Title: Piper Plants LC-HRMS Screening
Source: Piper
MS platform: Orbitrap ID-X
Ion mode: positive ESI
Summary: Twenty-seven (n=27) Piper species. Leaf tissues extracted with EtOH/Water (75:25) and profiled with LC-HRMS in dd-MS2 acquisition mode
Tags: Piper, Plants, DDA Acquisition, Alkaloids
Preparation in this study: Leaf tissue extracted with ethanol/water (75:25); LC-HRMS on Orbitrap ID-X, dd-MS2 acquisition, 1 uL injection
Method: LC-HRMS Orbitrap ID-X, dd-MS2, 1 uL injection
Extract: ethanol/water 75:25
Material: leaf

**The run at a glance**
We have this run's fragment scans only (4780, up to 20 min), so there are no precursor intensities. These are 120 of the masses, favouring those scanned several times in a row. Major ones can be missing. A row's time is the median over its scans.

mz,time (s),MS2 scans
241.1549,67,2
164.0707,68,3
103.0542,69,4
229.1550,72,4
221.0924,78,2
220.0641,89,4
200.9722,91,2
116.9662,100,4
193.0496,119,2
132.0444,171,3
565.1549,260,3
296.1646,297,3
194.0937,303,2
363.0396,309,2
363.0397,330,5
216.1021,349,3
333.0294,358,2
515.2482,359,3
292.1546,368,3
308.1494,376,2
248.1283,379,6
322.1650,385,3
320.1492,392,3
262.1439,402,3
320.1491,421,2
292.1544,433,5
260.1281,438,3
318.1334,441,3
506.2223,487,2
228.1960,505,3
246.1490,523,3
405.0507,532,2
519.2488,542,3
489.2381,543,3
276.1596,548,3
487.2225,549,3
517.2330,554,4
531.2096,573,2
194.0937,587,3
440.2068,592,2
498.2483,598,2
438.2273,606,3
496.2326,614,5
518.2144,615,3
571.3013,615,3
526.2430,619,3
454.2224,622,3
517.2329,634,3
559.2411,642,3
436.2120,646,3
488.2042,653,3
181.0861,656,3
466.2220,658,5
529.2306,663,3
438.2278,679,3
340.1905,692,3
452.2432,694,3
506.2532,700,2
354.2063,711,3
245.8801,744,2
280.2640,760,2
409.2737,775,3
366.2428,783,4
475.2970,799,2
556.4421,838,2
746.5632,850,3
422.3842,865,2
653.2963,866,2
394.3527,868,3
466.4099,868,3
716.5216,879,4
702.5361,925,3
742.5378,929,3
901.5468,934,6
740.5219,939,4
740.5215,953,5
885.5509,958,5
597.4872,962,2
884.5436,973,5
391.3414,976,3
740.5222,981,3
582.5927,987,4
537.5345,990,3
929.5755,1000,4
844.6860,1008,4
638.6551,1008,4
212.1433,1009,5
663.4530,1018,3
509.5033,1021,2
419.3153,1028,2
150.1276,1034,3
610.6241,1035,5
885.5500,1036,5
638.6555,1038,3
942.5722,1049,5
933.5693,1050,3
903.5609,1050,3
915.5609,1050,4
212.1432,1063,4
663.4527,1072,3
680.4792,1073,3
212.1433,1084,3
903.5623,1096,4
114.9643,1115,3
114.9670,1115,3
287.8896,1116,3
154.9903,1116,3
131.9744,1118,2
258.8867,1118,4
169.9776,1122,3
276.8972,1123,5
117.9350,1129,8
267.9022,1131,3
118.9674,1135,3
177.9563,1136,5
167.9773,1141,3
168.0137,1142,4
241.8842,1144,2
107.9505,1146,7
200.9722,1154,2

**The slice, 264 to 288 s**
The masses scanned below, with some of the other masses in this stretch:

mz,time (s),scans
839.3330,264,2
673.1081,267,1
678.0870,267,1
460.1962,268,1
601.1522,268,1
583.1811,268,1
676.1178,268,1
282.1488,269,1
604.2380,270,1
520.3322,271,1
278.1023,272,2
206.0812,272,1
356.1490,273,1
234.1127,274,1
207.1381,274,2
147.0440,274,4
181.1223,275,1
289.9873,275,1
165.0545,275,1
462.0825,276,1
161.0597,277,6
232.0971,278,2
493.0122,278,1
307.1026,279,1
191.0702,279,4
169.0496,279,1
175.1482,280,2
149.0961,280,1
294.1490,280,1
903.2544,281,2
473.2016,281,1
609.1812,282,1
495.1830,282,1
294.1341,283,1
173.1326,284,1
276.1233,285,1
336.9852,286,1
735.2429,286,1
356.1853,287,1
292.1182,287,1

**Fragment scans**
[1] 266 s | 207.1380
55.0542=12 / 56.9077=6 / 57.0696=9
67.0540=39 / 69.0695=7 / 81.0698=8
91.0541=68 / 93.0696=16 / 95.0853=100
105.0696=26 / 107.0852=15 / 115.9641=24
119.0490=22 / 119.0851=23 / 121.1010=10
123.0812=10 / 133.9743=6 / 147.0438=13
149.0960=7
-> The ion is C13H19O2+. Estimated probability 1.00.
Peak assignments:
149.0960 C10H13O+ (C3H6O lost)
123.0812 C8H11O+ (C5H8O lost)
121.1010 C9H13+ (C4H6O2 lost)
119.0851 C9H11+ (C4H8O2 lost)
119.0490 C8H7O+ (C5H12O lost)
107.0852 C8H11+
105.0696 C8H9+
95.0853 C7H11+
93.0696 C7H9+
91.0541 C7H7+
81.0698 C6H9+
69.0695 C5H9+
67.0540 C5H7+
57.0696 C4H9+
55.0542 C4H7+

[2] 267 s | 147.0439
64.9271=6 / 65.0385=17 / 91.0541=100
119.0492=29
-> The ion is C9H7O2+. Estimated probability 1.00.
Peak assignments:
119.0492 C8H7O+ (CO lost)
91.0541 C7H7+ (C2O2 lost)
65.0385 C5H5+ (C4H2O2 lost)

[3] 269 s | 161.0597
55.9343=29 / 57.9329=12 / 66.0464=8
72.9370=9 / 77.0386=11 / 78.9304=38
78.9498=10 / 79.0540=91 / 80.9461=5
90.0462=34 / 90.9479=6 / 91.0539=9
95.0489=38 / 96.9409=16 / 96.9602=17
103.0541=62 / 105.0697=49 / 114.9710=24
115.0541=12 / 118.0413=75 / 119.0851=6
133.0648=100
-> The ion is C10H9O2+. Estimated probability 1.00. Class: Cinnamic acids and derivatives.
Peak assignments:
133.0648 C9H9O+ (CO lost)
118.0413 C8H6O+•
115.0541 C9H7+ (CH2O2 lost)
105.0697 C8H9+ (C2O2 lost)
103.0541 C8H7+ (C2H2O2 lost)
95.0489 C6H7O+ (C4H2O lost)
91.0539 C7H7+ (C3H2O2 lost)
90.0462 C7H6+•
79.0540 C6H7+ (C4H2O2 lost)
77.0386 C6H5+ (C4H4O2 lost)

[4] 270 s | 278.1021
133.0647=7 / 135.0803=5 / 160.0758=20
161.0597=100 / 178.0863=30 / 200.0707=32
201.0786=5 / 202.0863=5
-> Tentative composition C14H16NO5+. Estimated probability 0.76.
Peak assignments:
202.0863 C12H12NO2+ (C2H4O3 lost)
200.0707 C12H10NO2+ (C2H6O3 lost)
178.0863 C10H12NO2+
161.0597 C10H9O2+
160.0758 C10H10NO+
135.0803 C9H11O+
133.0647 C9H9O+

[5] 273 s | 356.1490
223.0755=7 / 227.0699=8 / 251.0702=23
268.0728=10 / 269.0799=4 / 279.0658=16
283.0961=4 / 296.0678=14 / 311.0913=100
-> The ion is C20H22NO5+. Estimated probability 0.99.
Peak assignments:
311.0913 C18H15O5+ (C2H7N lost)
296.0678 C17H12O5+•
283.0961 C17H15O4+ (C3H7NO lost)
269.0799 C16H13O4+ (C4H9NO lost)
251.0702 C16H11O3+
227.0699 C14H11O3+
223.0755 C15H11O2+

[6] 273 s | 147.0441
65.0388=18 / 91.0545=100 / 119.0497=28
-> The ion is C9H7O2+. Estimated probability 1.00.
Peak assignments:
119.0497 C8H7O+ (CO lost)
91.0545 C7H7+ (C2O2 lost)
65.0388 C5H5+ (C4H2O2 lost)

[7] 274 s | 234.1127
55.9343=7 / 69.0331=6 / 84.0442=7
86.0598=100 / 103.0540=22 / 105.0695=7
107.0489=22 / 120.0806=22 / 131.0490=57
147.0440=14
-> The ion is C13H16NO3+. Estimated probability 0.98.
Structure candidates, most likely first:
O=C(O)CCCNC(=O)C(O)Cc1ccccc1 as [M+H-H2O]+ (in silico) 0.07
O=C(O)CCCNC(=O)C1Cc2ccccc21 as [M+H]+ 0.05
4-[[(E)-3-phenylprop-2-enoyl]amino]butanoic acid, O=C(O)CCCNC(=O)C=Cc1ccccc1 as [M+H]+ (in silico) 0.04
O=C(O)CCCNC(=O)CC(O)c1ccccc1 as [M+H-H2O]+ (in silico) 0.04
something else 0.80
Peak assignments:
147.0440 C9H7O2+ (C4H9NO lost)
131.0490 C9H7O+
120.0806 C8H10N+
107.0489 C7H7O+
105.0695 C8H9+
103.0540 C8H7+
86.0598 C4H8NO+
84.0442 C4H6NO+
69.0331 C4H5O+

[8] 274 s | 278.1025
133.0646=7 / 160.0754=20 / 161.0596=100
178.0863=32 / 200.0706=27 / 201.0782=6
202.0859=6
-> Tentative composition C14H16NO5+. Estimated probability 0.76.
Peak assignments:
202.0859 C12H12NO2+ (C2H4O3 lost)
200.0706 C12H10NO2+ (C2H6O3 lost)
178.0863 C10H12NO2+
161.0596 C10H9O2+
160.0754 C10H10NO+
133.0646 C9H9O+

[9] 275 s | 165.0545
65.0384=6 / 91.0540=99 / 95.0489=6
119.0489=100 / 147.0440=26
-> The ion is C9H9O3+. Estimated probability 1.00. Class: Cinnamic acids and derivatives.
Peak assignments:
147.0440 C9H7O2+ (H2O lost)
119.0489 C8H7O+ (CH2O2 lost)
95.0489 C6H7O+ (C3H2O2 lost)
91.0540 C7H7+ (C2H2O3 lost)
65.0384 C5H5+

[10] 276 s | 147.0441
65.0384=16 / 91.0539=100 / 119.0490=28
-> The ion is C9H7O2+. Estimated probability 1.00.
Peak assignments:
119.0490 C8H7O+ (CO lost)
91.0539 C7H7+ (C2O2 lost)
65.0384 C5H5+ (C4H2O2 lost)

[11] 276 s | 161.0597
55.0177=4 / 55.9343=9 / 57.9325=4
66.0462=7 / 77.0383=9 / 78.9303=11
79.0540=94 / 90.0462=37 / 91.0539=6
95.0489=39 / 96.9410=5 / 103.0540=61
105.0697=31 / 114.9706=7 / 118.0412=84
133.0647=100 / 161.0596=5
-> The ion is C10H9O2+. Estimated probability 1.00. Class: Cinnamic acids and derivatives.
Peak assignments:
161.0596 precursor
133.0647 C9H9O+ (CO lost)
118.0412 C8H6O+•
105.0697 C8H9+ (C2O2 lost)
103.0540 C8H7+ (C2H2O2 lost)
95.0489 C6H7O+ (C4H2O lost)
91.0539 C7H7+ (C3H2O2 lost)
90.0462 C7H6+•
79.0540 C6H7+ (C4H2O2 lost)
77.0383 C6H5+ (C4H4O2 lost)
55.0177 C3H3O+

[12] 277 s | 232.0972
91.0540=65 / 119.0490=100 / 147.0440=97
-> The ion is C13H14NO3+. Estimated probability 0.95.
Peak assignments:
147.0440 C9H7O2+ (C4H7NO lost)
119.0490 C8H7O+
91.0540 C7H7+

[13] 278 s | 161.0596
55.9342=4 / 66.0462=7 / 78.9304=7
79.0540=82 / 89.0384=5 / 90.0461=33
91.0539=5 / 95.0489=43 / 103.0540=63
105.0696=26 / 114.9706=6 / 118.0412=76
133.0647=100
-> The ion is C10H9O2+. Estimated probability 1.00. Class: Cinnamic acids and derivatives.
Peak assignments:
133.0647 C9H9O+ (CO lost)
118.0412 C8H6O+•
105.0696 C8H9+ (C2O2 lost)
103.0540 C8H7+ (C2H2O2 lost)
95.0489 C6H7O+ (C4H2O lost)
91.0539 C7H7+ (C3H2O2 lost)
90.0461 C7H6+•
89.0384 C7H5+ (C3H4O2 lost)
79.0540 C6H7+ (C4H2O2 lost)

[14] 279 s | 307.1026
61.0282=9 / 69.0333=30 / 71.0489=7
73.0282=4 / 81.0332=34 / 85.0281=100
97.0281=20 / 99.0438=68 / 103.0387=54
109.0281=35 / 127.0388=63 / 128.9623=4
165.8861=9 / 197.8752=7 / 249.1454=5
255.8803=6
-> The ion is C12H19O9+. Estimated probability 1.00.
Peak assignments:
127.0388 C6H7O3+
109.0281 C6H5O2+
103.0387 C4H7O3+
99.0438 C5H7O2+
97.0281 C5H5O2+
85.0281 C4H5O2+
81.0332 C5H5O+
73.0282 C3H5O2+
71.0489 C4H7O+
69.0333 C4H5O+
61.0282 C2H5O2+

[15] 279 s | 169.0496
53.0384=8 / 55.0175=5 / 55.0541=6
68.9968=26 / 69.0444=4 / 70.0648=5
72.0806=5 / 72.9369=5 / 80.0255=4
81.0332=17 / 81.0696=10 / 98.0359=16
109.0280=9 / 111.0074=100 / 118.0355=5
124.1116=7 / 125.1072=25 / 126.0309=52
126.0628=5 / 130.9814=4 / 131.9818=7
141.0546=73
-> Ion C8H9O4+, likely [M+H]+ of C8H8O4; structure open. Estimated probability 0.88.
Peak assignments:
141.0546 C7H9O3+ (CO lost)
126.0309 C6H6O3+•
111.0074 C5H3O3+ (C3H6O lost)
109.0280 C6H5O2+ (C2H4O2 lost)
81.0696 C6H9+ (C2O4 lost)
81.0332 C5H5O+ (C3H4O3 lost)
68.9968 C3HO2+
55.0541 C4H7+
55.0175 C3H3O+
53.0384 C4H5+

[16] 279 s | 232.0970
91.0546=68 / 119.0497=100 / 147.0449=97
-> The ion is C13H14NO3+. This ion alone may not settle the call. Estimated probability 0.94.
Peak assignments:
119.0497 C8H7O+
91.0546 C7H7+

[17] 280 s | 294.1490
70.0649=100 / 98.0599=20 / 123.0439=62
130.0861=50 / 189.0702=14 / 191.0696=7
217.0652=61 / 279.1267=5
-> Tentative composition C19H20NO2+. This ion alone may not settle the call. Estimated probability 0.68.
Peak assignments:
217.0652 C16H9O+
189.0702 C15H9+
130.0861 C6H12NO2+
123.0439 C7H7O2+
98.0599 C5H8NO+
70.0649 C4H8N+

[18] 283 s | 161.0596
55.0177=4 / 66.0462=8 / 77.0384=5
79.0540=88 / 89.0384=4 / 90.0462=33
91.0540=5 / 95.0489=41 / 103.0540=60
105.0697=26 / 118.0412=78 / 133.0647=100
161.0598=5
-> The ion is C10H9O2+. Estimated probability 0.99.
Peak assignments:
161.0598 precursor
133.0647 C9H9O+ (CO lost)
118.0412 C8H6O+•
105.0697 C8H9+ (C2O2 lost)
103.0540 C8H7+ (C2H2O2 lost)
95.0489 C6H7O+ (C4H2O lost)
91.0540 C7H7+ (C3H2O2 lost)
90.0462 C7H6+•
89.0384 C7H5+ (C3H4O2 lost)
79.0540 C6H7+ (C4H2O2 lost)
77.0384 C6H5+ (C4H4O2 lost)
55.0177 C3H3O+

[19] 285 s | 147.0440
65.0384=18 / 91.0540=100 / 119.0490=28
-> The ion is C9H7O2+. Estimated probability 1.00.
Peak assignments:
119.0490 C8H7O+ (CO lost)
91.0540 C7H7+ (C2O2 lost)
65.0384 C5H5+ (C4H2O2 lost)

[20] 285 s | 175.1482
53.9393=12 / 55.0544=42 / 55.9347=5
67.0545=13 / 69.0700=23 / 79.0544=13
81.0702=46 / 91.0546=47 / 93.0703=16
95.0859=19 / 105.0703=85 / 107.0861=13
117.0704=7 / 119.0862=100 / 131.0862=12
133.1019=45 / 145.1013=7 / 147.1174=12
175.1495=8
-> The ion is C13H19+. Estimated probability 1.00.
Peak assignments:
175.1495 precursor
147.1174 C11H15+ (C2H4 lost)
145.1013 C11H13+ (C2H6 lost)
133.1019 C10H13+ (C3H6 lost)
131.0862 C10H11+ (C3H8 lost)
119.0862 C9H11+ (C4H8 lost)
117.0704 C9H9+ (C4H10 lost)
107.0861 C8H11+ (C5H8 lost)
105.0703 C8H9+ (C5H10 lost)
95.0859 C7H11+ (C6H8 lost)
93.0703 C7H9+ (C6H10 lost)
91.0546 C7H7+ (C6H12 lost)
81.0702 C6H9+ (C7H10 lost)
79.0544 C6H7+ (C7H12 lost)
69.0700 C5H9+
67.0545 C5H7+
55.0544 C4H7+

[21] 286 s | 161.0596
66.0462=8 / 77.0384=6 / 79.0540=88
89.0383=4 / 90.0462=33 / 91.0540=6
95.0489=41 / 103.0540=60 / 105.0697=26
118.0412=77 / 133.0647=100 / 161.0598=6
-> The ion is C10H9O2+. Estimated probability 0.99.
Peak assignments:
161.0598 precursor
133.0647 C9H9O+ (CO lost)
118.0412 C8H6O+•
105.0697 C8H9+ (C2O2 lost)
103.0540 C8H7+ (C2H2O2 lost)
95.0489 C6H7O+ (C4H2O lost)
91.0540 C7H7+ (C3H2O2 lost)
90.0462 C7H6+•
89.0383 C7H5+ (C3H4O2 lost)
79.0540 C6H7+ (C4H2O2 lost)
77.0384 C6H5+ (C4H4O2 lost)

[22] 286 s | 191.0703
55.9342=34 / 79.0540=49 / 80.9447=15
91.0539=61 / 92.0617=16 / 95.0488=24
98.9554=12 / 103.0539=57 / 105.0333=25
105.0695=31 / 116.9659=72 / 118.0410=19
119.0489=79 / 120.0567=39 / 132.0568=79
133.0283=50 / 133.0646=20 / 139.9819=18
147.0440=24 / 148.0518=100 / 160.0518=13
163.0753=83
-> The ion is C11H11O3+. Estimated probability 1.00. Class: Cinnamic acids and derivatives.
Peak assignments:
163.0753 C10H11O2+ (CO lost)
160.0518 C10H8O2+•
148.0518 C9H8O2+•
147.0440 C9H7O2+ (C2H4O lost)
133.0646 C9H9O+ (C2H2O2 lost)
133.0283 C8H5O2+ (C3H6O lost)
132.0568 C9H8O+•
120.0567 C8H8O+•
119.0489 C8H7O+ (C3H4O2 lost)
118.0410 C8H6O+•
105.0695 C8H9+ (C3H2O3 lost)
105.0333 C7H5O+ (C4H6O2 lost)
103.0539 C8H7+ (C3H4O3 lost)
95.0488 C6H7O+ (C5H4O2 lost)
92.0617 C7H8+•
91.0539 C7H7+
79.0540 C6H7+

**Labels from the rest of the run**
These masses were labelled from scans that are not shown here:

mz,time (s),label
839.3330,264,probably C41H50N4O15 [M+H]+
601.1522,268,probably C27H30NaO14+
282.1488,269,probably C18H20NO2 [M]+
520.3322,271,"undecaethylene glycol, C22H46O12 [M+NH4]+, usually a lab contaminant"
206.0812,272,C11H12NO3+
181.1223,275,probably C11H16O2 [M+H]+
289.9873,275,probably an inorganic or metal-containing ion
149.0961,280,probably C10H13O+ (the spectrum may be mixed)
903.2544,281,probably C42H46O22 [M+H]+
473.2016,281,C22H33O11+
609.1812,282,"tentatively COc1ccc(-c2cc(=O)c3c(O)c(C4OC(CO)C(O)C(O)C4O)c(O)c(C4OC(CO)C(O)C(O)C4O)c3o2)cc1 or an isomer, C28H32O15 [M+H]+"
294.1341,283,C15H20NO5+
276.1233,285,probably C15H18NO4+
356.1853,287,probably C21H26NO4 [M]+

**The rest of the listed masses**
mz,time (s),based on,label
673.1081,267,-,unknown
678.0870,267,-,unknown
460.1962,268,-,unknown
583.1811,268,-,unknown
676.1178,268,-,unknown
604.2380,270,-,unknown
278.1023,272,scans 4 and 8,tentatively C14H16NO5+
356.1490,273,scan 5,C20H22NO5+
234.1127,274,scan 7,C13H16NO3+
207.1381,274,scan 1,C13H19O2+
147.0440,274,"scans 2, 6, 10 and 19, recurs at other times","C9H7O2+ (perhaps background, or a peak's tail)"
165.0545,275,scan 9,C9H9O3+
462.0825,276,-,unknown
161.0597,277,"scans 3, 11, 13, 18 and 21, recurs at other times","C10H9O2+ (perhaps background, or a peak's tail)"
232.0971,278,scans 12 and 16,C13H14NO3+
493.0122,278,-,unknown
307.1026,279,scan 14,C12H19O9+
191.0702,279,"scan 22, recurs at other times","C11H11O3+ (perhaps background, or a peak's tail)"
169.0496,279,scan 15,probably C8H8O4 [M+H]+
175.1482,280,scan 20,C13H19+
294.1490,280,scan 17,tentatively C19H20NO2+
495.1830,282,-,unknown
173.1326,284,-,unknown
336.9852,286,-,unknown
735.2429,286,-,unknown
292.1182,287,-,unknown